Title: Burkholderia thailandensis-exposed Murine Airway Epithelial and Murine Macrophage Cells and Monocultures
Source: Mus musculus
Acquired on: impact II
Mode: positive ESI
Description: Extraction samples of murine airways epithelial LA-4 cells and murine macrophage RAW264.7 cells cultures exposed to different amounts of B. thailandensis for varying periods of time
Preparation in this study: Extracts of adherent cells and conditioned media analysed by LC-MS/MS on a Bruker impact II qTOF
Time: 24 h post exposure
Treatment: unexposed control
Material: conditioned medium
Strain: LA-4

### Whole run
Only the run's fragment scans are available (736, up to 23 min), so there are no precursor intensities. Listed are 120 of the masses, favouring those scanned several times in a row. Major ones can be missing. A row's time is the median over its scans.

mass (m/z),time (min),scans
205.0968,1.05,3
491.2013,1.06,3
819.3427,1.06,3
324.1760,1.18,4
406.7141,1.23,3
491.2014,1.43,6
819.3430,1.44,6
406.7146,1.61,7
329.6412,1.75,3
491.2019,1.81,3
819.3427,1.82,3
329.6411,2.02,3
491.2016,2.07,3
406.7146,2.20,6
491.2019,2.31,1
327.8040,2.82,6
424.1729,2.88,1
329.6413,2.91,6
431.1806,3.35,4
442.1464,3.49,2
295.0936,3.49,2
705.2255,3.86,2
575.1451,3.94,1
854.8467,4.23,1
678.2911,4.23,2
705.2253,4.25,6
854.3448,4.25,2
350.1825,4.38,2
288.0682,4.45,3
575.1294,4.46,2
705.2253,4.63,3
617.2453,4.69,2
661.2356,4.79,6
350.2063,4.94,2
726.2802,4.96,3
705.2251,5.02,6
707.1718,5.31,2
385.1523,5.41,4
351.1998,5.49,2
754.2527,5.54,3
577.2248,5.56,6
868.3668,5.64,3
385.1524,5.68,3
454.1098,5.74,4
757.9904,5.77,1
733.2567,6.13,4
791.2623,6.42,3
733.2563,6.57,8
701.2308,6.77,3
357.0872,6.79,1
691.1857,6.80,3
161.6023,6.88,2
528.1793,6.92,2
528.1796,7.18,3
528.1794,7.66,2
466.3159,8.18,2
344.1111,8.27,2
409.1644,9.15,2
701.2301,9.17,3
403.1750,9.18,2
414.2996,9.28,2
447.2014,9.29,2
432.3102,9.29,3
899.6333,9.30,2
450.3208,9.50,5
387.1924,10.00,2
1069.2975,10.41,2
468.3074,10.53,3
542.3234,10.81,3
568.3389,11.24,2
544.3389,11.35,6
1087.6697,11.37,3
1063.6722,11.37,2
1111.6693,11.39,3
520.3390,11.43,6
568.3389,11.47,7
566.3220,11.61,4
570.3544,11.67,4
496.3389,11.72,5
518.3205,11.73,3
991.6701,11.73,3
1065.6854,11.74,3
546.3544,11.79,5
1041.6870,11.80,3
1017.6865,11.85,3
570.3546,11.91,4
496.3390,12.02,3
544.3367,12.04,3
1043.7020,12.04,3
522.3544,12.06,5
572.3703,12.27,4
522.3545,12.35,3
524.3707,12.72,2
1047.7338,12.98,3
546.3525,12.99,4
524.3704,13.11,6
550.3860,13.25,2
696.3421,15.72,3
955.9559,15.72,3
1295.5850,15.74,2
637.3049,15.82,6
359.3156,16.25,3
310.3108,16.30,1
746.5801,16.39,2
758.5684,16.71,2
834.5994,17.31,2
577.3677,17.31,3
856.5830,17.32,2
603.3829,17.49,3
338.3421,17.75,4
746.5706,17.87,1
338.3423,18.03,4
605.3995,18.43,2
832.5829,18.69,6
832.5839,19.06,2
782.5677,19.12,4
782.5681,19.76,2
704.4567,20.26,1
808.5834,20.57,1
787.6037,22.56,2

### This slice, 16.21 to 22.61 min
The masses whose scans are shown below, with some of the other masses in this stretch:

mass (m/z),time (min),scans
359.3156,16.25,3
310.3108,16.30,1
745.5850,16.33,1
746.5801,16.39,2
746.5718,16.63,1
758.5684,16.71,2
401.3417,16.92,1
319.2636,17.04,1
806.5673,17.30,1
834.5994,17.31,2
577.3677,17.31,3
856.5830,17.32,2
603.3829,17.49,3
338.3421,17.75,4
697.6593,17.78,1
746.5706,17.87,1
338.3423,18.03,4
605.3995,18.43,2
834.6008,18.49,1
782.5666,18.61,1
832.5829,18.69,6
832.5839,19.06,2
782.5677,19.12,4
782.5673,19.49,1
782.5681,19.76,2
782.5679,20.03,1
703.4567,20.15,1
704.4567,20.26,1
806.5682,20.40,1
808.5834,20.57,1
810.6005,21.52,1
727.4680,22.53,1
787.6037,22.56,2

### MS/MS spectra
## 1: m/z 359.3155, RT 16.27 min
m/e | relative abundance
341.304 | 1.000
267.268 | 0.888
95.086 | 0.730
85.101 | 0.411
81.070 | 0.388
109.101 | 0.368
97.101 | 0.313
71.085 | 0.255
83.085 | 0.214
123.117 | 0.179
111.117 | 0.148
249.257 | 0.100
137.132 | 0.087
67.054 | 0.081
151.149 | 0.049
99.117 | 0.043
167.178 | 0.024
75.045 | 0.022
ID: Level 3: C21H42O4 | [M+H]+ | MG 18:0 or isomer.
Annotated peaks:
67.054 = C5H7+
71.085 = C5H11+
75.045 = C3H7O2+
81.070 = C6H9+
83.085 = C6H11+
85.101 = C6H13+
95.086 = C7H11+
97.101 = C7H13+
99.117 = C7H15+
109.101 = C8H13+
111.117 = C8H15+
123.117 = C9H15+
137.132 = C10H17+
151.149 = C11H19+
249.257 = C18H33+
267.268 = C18H35O+ (loss of C3H8O3)
341.304 = C21H41O3+ (loss of H2O)

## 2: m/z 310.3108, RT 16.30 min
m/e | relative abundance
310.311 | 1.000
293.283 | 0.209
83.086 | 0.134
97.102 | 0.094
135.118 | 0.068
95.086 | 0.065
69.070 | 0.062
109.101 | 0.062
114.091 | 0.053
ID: Ion formula C20H40NO+; adduct and structure open.
Annotated peaks:
69.070 = C5H9+
83.086 = C6H11+
95.086 = C7H11+
97.102 = C7H13+
109.101 = C8H13+
114.091 = C6H12NO+ (loss of C14H28)
135.118 = C10H15+
310.311 = C20H40NO+ precursor

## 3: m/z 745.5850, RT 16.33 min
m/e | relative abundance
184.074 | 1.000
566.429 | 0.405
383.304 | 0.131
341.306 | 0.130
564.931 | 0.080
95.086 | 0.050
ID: Probably SM 36:2;O3, C41H81N2O7P, as [M+H]+.
Annotated peaks:
95.086 = C7H11+
184.074 = C5H15NO4P+
341.306 = C21H41O3+
383.304 = C18H44N2O4P+

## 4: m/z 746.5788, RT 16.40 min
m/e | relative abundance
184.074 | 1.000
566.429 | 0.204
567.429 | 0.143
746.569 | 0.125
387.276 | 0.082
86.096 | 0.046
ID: A weak lead: SM 35:3;O3, C40H77N2O7P, [M+NH4]+.
Annotated peaks:
86.096 = C5H12N+
184.074 = C5H15NO4P+
566.429 = C28H61N3O6P+ (loss of C12H20O)

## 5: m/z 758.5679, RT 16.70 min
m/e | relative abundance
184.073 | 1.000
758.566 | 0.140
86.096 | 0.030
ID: Probably PC 34:2, C42H80NO8P, as [M+H]+.
Annotated peaks:
184.073 = C5H15NO4P+
758.566 = C42H81NO8P+ precursor

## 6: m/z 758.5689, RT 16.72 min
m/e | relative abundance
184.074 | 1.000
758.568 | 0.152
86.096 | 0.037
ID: Lipid PC 34:2 (C42H80NO8P, [M+H]+); chains and positions are not fixed. This scan alone may not settle the call.
Annotated peaks:
184.074 = C5H15NO4P+
758.568 = C42H81NO8P+ precursor

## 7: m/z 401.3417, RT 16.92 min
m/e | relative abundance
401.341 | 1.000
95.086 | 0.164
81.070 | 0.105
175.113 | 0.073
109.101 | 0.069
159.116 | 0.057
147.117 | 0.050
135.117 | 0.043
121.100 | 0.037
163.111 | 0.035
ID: Tentatively 7-Oxocholesterol, CC(C)CCCC(C)C1CCC2C3C(=O)C=C4CC(O)CCC4(C)C3CCC12C (C27H44O2, [M+H]+).
Ranked candidates for C27H44O2 [M+H]+:
7-Oxocholesterol, CC(C)CCCC(C)C1CCC2C3C(=O)C=C4CC(O)CCC4(C)C3CCC12C, p=0.61
something else, p=0.39
Annotated peaks:
81.070 = C6H9+
95.086 = C7H11+
109.101 = C8H13+
121.100 = C9H13+
135.117 = C10H15+
147.117 = C11H15+
159.116 = C12H15+
163.111 = C11H15O+
401.341 = C27H45O2+ precursor

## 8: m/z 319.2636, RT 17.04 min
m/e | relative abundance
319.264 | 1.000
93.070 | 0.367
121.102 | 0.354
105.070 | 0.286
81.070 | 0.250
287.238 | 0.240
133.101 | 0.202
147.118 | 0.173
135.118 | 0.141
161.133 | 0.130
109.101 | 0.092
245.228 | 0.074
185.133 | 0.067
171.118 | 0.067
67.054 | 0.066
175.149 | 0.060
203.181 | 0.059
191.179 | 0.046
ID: Ion formula C21H35O2+; adduct and structure open.
Annotated peaks:
67.054 = C5H7+
81.070 = C6H9+
93.070 = C7H9+
105.070 = C8H9+
109.101 = C8H13+
121.102 = C9H13+ (loss of C12H22O2)
133.101 = C10H13+ (loss of C11H22O2)
135.118 = C10H15+ (loss of C11H20O2)
161.133 = C12H17+ (loss of C9H18O2)
171.118 = C13H15+
175.149 = C13H19+ (loss of C8H16O2)
191.179 = C14H23+ (loss of C7H12O2)
287.238 = C20H31O+ (loss of CH4O)
319.264 = C21H35O2+ precursor

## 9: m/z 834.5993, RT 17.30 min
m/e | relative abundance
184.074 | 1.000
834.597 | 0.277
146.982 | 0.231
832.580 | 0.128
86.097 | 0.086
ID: Lipid PC 40:6 (C48H84NO8P, [M+H]+); chains and positions are not fixed.
Annotated peaks:
86.097 = C5H12N+
184.074 = C5H15NO4P+
834.597 = C48H85NO8P+ precursor

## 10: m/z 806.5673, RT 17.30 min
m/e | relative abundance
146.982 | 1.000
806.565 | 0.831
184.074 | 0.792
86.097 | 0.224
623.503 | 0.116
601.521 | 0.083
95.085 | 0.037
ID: Tentative composition C44H82NNaO8P+. Class: Glycerophospholipids.
Annotated peaks:
86.097 = C5H12N+
146.982 = C2H5NaO4P+
601.521 = C39H69O4+
806.565 = C44H82NNaO8P+ precursor

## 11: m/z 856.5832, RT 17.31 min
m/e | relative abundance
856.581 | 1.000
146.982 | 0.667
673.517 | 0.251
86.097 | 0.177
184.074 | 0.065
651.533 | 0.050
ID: Comes out with scan 9, and together they fit one molecule, C48H84NO8P, as [M+H]+ there and [M+Na]+ here. Probably PC 40:6, C48H84NO8P, as [M+Na]+.
Annotated peaks:
86.097 = C5H12N+
146.982 = C2H5NaO4P+
856.581 = C48H84NNaO8P+ precursor

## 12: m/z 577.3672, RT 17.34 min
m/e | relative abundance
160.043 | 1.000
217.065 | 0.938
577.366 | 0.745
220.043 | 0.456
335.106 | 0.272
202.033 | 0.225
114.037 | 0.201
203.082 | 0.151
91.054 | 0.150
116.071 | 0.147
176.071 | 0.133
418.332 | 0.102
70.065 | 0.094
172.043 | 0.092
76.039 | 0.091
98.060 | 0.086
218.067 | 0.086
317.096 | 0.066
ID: Ion C32H53N2O5S+, likely [M+H]+ of C32H52N2O5S; structure open.
Ranked candidates for C32H52N2O5S [M+H]+:
CCCCCCCCCCCCCCCCOC(=O)C(NC(=O)Cc1ccccc1)C1NC(C(=O)O)C(C)(C)S1 (in silico), p=0.22
something else, p=0.78
Annotated peaks:
70.065 = C4H8N+
76.039 = C2H6NO2+
91.054 = C7H7+
98.060 = C5H8NO+
114.037 = C5H8NS+
116.071 = C5H10NO2+
172.043 = C7H10NO2S+
176.071 = C10H10NO2+
202.033 = C11H8NOS+
203.082 = C11H11N2O2+
220.043 = C11H10NO2S+
335.106 = C16H19N2O4S+
418.332 = C26H44NO3+ (loss of C6H9NO2S)
577.366 = C32H53N2O5S+ precursor

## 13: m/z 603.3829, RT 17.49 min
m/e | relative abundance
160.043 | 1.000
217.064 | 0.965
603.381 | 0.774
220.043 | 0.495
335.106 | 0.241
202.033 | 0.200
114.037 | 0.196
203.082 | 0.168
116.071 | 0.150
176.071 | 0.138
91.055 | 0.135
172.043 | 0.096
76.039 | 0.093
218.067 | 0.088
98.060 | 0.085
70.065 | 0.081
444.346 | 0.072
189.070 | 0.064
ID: Tentative composition C34H55N2O5S+.
Annotated peaks:
70.065 = C4H8N+
76.039 = C2H6NO2+
91.055 = C7H7+
98.060 = C5H8NO+
114.037 = C5H8NS+
116.071 = C5H10NO2+
172.043 = C7H10NO2S+
176.071 = C10H10NO2+
202.033 = C11H8NOS+
203.082 = C11H11N2O2+
220.043 = C11H10NO2S+
335.106 = C16H19N2O4S+
444.346 = C28H46NO3+ (loss of C6H9NO2S)
603.381 = C34H55N2O5S+ precursor

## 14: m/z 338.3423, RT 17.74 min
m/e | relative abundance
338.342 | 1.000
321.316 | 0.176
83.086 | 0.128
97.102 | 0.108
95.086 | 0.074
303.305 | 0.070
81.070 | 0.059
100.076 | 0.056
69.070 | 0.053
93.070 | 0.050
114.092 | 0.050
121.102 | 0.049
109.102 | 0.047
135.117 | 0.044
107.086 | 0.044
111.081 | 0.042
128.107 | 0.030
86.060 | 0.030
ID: Ion C22H44NO+, likely [M+H]+ of C22H43NO; structure open.
Annotated peaks:
69.070 = C5H9+
81.070 = C6H9+
83.086 = C6H11+
86.060 = C4H8NO+
93.070 = C7H9+
95.086 = C7H11+
97.102 = C7H13+
100.076 = C5H10NO+
107.086 = C8H11+
109.102 = C8H13+
111.081 = C7H11O+
114.092 = C6H12NO+
121.102 = C9H13+
128.107 = C7H14NO+
135.117 = C10H15+
303.305 = C22H39+ (loss of H2O + NH3)
321.316 = C22H41O+ (loss of NH3)
338.342 = C22H44NO+ precursor

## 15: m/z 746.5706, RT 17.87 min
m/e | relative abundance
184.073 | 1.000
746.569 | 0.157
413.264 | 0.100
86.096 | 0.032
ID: Tentative composition C41H81NO8P+. This scan alone may not settle the call.
Annotated peaks:
184.073 = C5H15NO4P+
746.569 = C41H81NO8P+ precursor

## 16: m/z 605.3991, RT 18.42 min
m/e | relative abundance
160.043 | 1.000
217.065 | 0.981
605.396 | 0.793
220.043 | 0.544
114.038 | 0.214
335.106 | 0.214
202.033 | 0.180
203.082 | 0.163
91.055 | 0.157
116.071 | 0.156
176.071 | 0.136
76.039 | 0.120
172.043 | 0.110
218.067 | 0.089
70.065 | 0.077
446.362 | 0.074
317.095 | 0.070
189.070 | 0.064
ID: Ion C34H57N2O5S+, likely [M+H]+ of C34H56N2O5S; structure open.
Ranked candidates for C34H56N2O5S [M+H]+:
CCCCCCCCCCCCCCCCCCOC(=O)C(NC(=O)Cc1ccccc1)C1NC(C(=O)O)C(C)(C)S1 (in silico), p=0.21
something else, p=0.79
Annotated peaks:
70.065 = C4H8N+
76.039 = C2H6NO2+
91.055 = C7H7+
114.038 = C5H8NS+
116.071 = C5H10NO2+
172.043 = C7H10NO2S+
176.071 = C10H10NO2+
189.070 = C15H9+
202.033 = C11H8NOS+
203.082 = C11H11N2O2+
220.043 = C11H10NO2S+
335.106 = C16H19N2O4S+
446.362 = C28H48NO3+ (loss of C6H9NO2S)
605.396 = C34H57N2O5S+ precursor

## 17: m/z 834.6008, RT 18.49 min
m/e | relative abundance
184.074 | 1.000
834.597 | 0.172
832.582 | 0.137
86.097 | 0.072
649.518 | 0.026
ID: Ion C48H85NO8P+, likely [M+H]+ of C48H84NO8P; structure open. Class: Glycerophospholipids.
Annotated peaks:
86.097 = C5H12N+
184.074 = C5H15NO4P+
834.597 = C48H85NO8P+ precursor

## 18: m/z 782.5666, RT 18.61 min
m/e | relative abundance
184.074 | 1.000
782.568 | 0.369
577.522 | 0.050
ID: Ion formula C42H82NNaO8P+; adduct and structure open. This scan alone may not settle the call.

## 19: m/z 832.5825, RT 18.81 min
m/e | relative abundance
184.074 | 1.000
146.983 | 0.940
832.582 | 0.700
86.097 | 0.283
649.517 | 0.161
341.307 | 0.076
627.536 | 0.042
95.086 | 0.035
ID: Ion C48H83NO8P+, likely [M+H]+ of C48H82NO8P; structure open. Class: Glycerophospholipids. This scan alone may not settle the call.
Annotated peaks:
86.097 = C5H12N+
184.074 = C5H15NO4P+
627.536 = C41H71O4+
832.582 = C48H83NO8P+ precursor

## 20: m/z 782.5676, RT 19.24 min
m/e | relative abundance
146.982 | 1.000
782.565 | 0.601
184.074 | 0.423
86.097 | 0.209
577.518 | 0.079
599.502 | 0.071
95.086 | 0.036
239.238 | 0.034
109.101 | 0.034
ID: Lipid PC 34:1 (C42H82NO8P, [M+Na]+); chains and positions are not fixed.
Annotated peaks:
86.097 = C5H12N+
146.982 = C2H5NaO4P+
782.565 = C42H82NNaO8P+ precursor

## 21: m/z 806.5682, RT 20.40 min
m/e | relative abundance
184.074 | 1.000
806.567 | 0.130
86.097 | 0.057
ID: Ion C46H81NO8P+, likely [M+H]+ of C46H80NO8P; structure open. Class: Glycerophospholipids.
Annotated peaks:
86.097 = C5H12N+
184.074 = C5H15NO4P+
806.567 = C46H81NO8P+ precursor

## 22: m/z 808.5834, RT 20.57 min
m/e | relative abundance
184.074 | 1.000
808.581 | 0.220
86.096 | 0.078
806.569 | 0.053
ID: Ion C46H83NO8P+, likely [M+H]+ of C46H82NO8P; structure open. Class: Glycerophospholipids.
Annotated peaks:
86.096 = C5H12N+
184.074 = C5H15NO4P+
808.581 = C46H83NO8P+ precursor

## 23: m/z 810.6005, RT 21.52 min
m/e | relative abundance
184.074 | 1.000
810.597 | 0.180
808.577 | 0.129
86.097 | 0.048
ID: Ion C46H85NO8P+, likely [M+H]+ of C46H84NO8P; structure open. Class: Glycerophospholipids.
Annotated peaks:
86.097 = C5H12N+
184.074 = C5H15NO4P+
810.597 = C46H85NO8P+ precursor

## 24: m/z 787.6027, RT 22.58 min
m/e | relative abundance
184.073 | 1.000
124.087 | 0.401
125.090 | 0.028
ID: Tentative composition C44H85NO8P+. The selected precursor is its M+1 isotope peak.

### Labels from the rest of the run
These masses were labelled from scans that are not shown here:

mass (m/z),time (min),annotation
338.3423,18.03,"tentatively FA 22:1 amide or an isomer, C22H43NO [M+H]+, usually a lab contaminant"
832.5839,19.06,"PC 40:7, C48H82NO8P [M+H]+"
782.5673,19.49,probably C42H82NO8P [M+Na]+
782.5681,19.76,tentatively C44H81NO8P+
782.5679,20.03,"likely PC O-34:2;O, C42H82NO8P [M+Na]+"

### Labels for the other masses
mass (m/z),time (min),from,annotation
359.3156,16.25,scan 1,"tentatively MG 18:0 or an isomer, C21H42O4 [M+H]+"
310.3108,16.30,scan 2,C20H40NO+
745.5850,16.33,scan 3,"likely SM 36:2;O3, C41H81N2O7P [M+H]+"
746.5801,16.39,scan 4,"tentatively SM 35:3;O3, C40H77N2O7P [M+NH4]+"
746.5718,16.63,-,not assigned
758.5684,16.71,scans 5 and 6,"likely PC 34:2, C42H80NO8P [M+H]+"
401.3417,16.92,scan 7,"tentatively 7-Oxocholesterol, C27H44O2 [M+H]+"
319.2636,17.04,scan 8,C21H35O2+
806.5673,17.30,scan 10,tentatively C44H82NNaO8P+
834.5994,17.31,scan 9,"PC 40:6, C48H84NO8P [M+H]+"
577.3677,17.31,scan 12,probably C32H52N2O5S [M+H]+
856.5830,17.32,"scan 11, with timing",probably [M+Na]+ of the molecule that gives 834.5994 (PC 40:6)
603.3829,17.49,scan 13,tentatively C34H55N2O5S+
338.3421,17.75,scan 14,probably C22H43NO [M+H]+
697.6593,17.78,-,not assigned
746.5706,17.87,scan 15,tentatively C41H81NO8P+
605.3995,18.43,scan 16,probably C34H56N2O5S [M+H]+
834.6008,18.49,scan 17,probably C48H84NO8P [M+H]+
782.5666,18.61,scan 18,probably C42H82NNaO8P+
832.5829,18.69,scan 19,probably C48H82NO8P [M+H]+
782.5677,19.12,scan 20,"PC 34:1, C42H82NO8P [M+Na]+"
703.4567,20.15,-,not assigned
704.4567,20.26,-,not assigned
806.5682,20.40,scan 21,probably C46H80NO8P [M+H]+
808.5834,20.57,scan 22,probably C46H82NO8P [M+H]+
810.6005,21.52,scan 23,probably C46H84NO8P [M+H]+
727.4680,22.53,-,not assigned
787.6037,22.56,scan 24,perhaps an isotope peak of C44H85NO8P+

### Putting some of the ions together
- At 17.31 min, 2 masses probably come from one molecule, PC 40:6 (C48H84NO8P): 834.5994 [M+H]+ and 856.5830 [M+Na]+.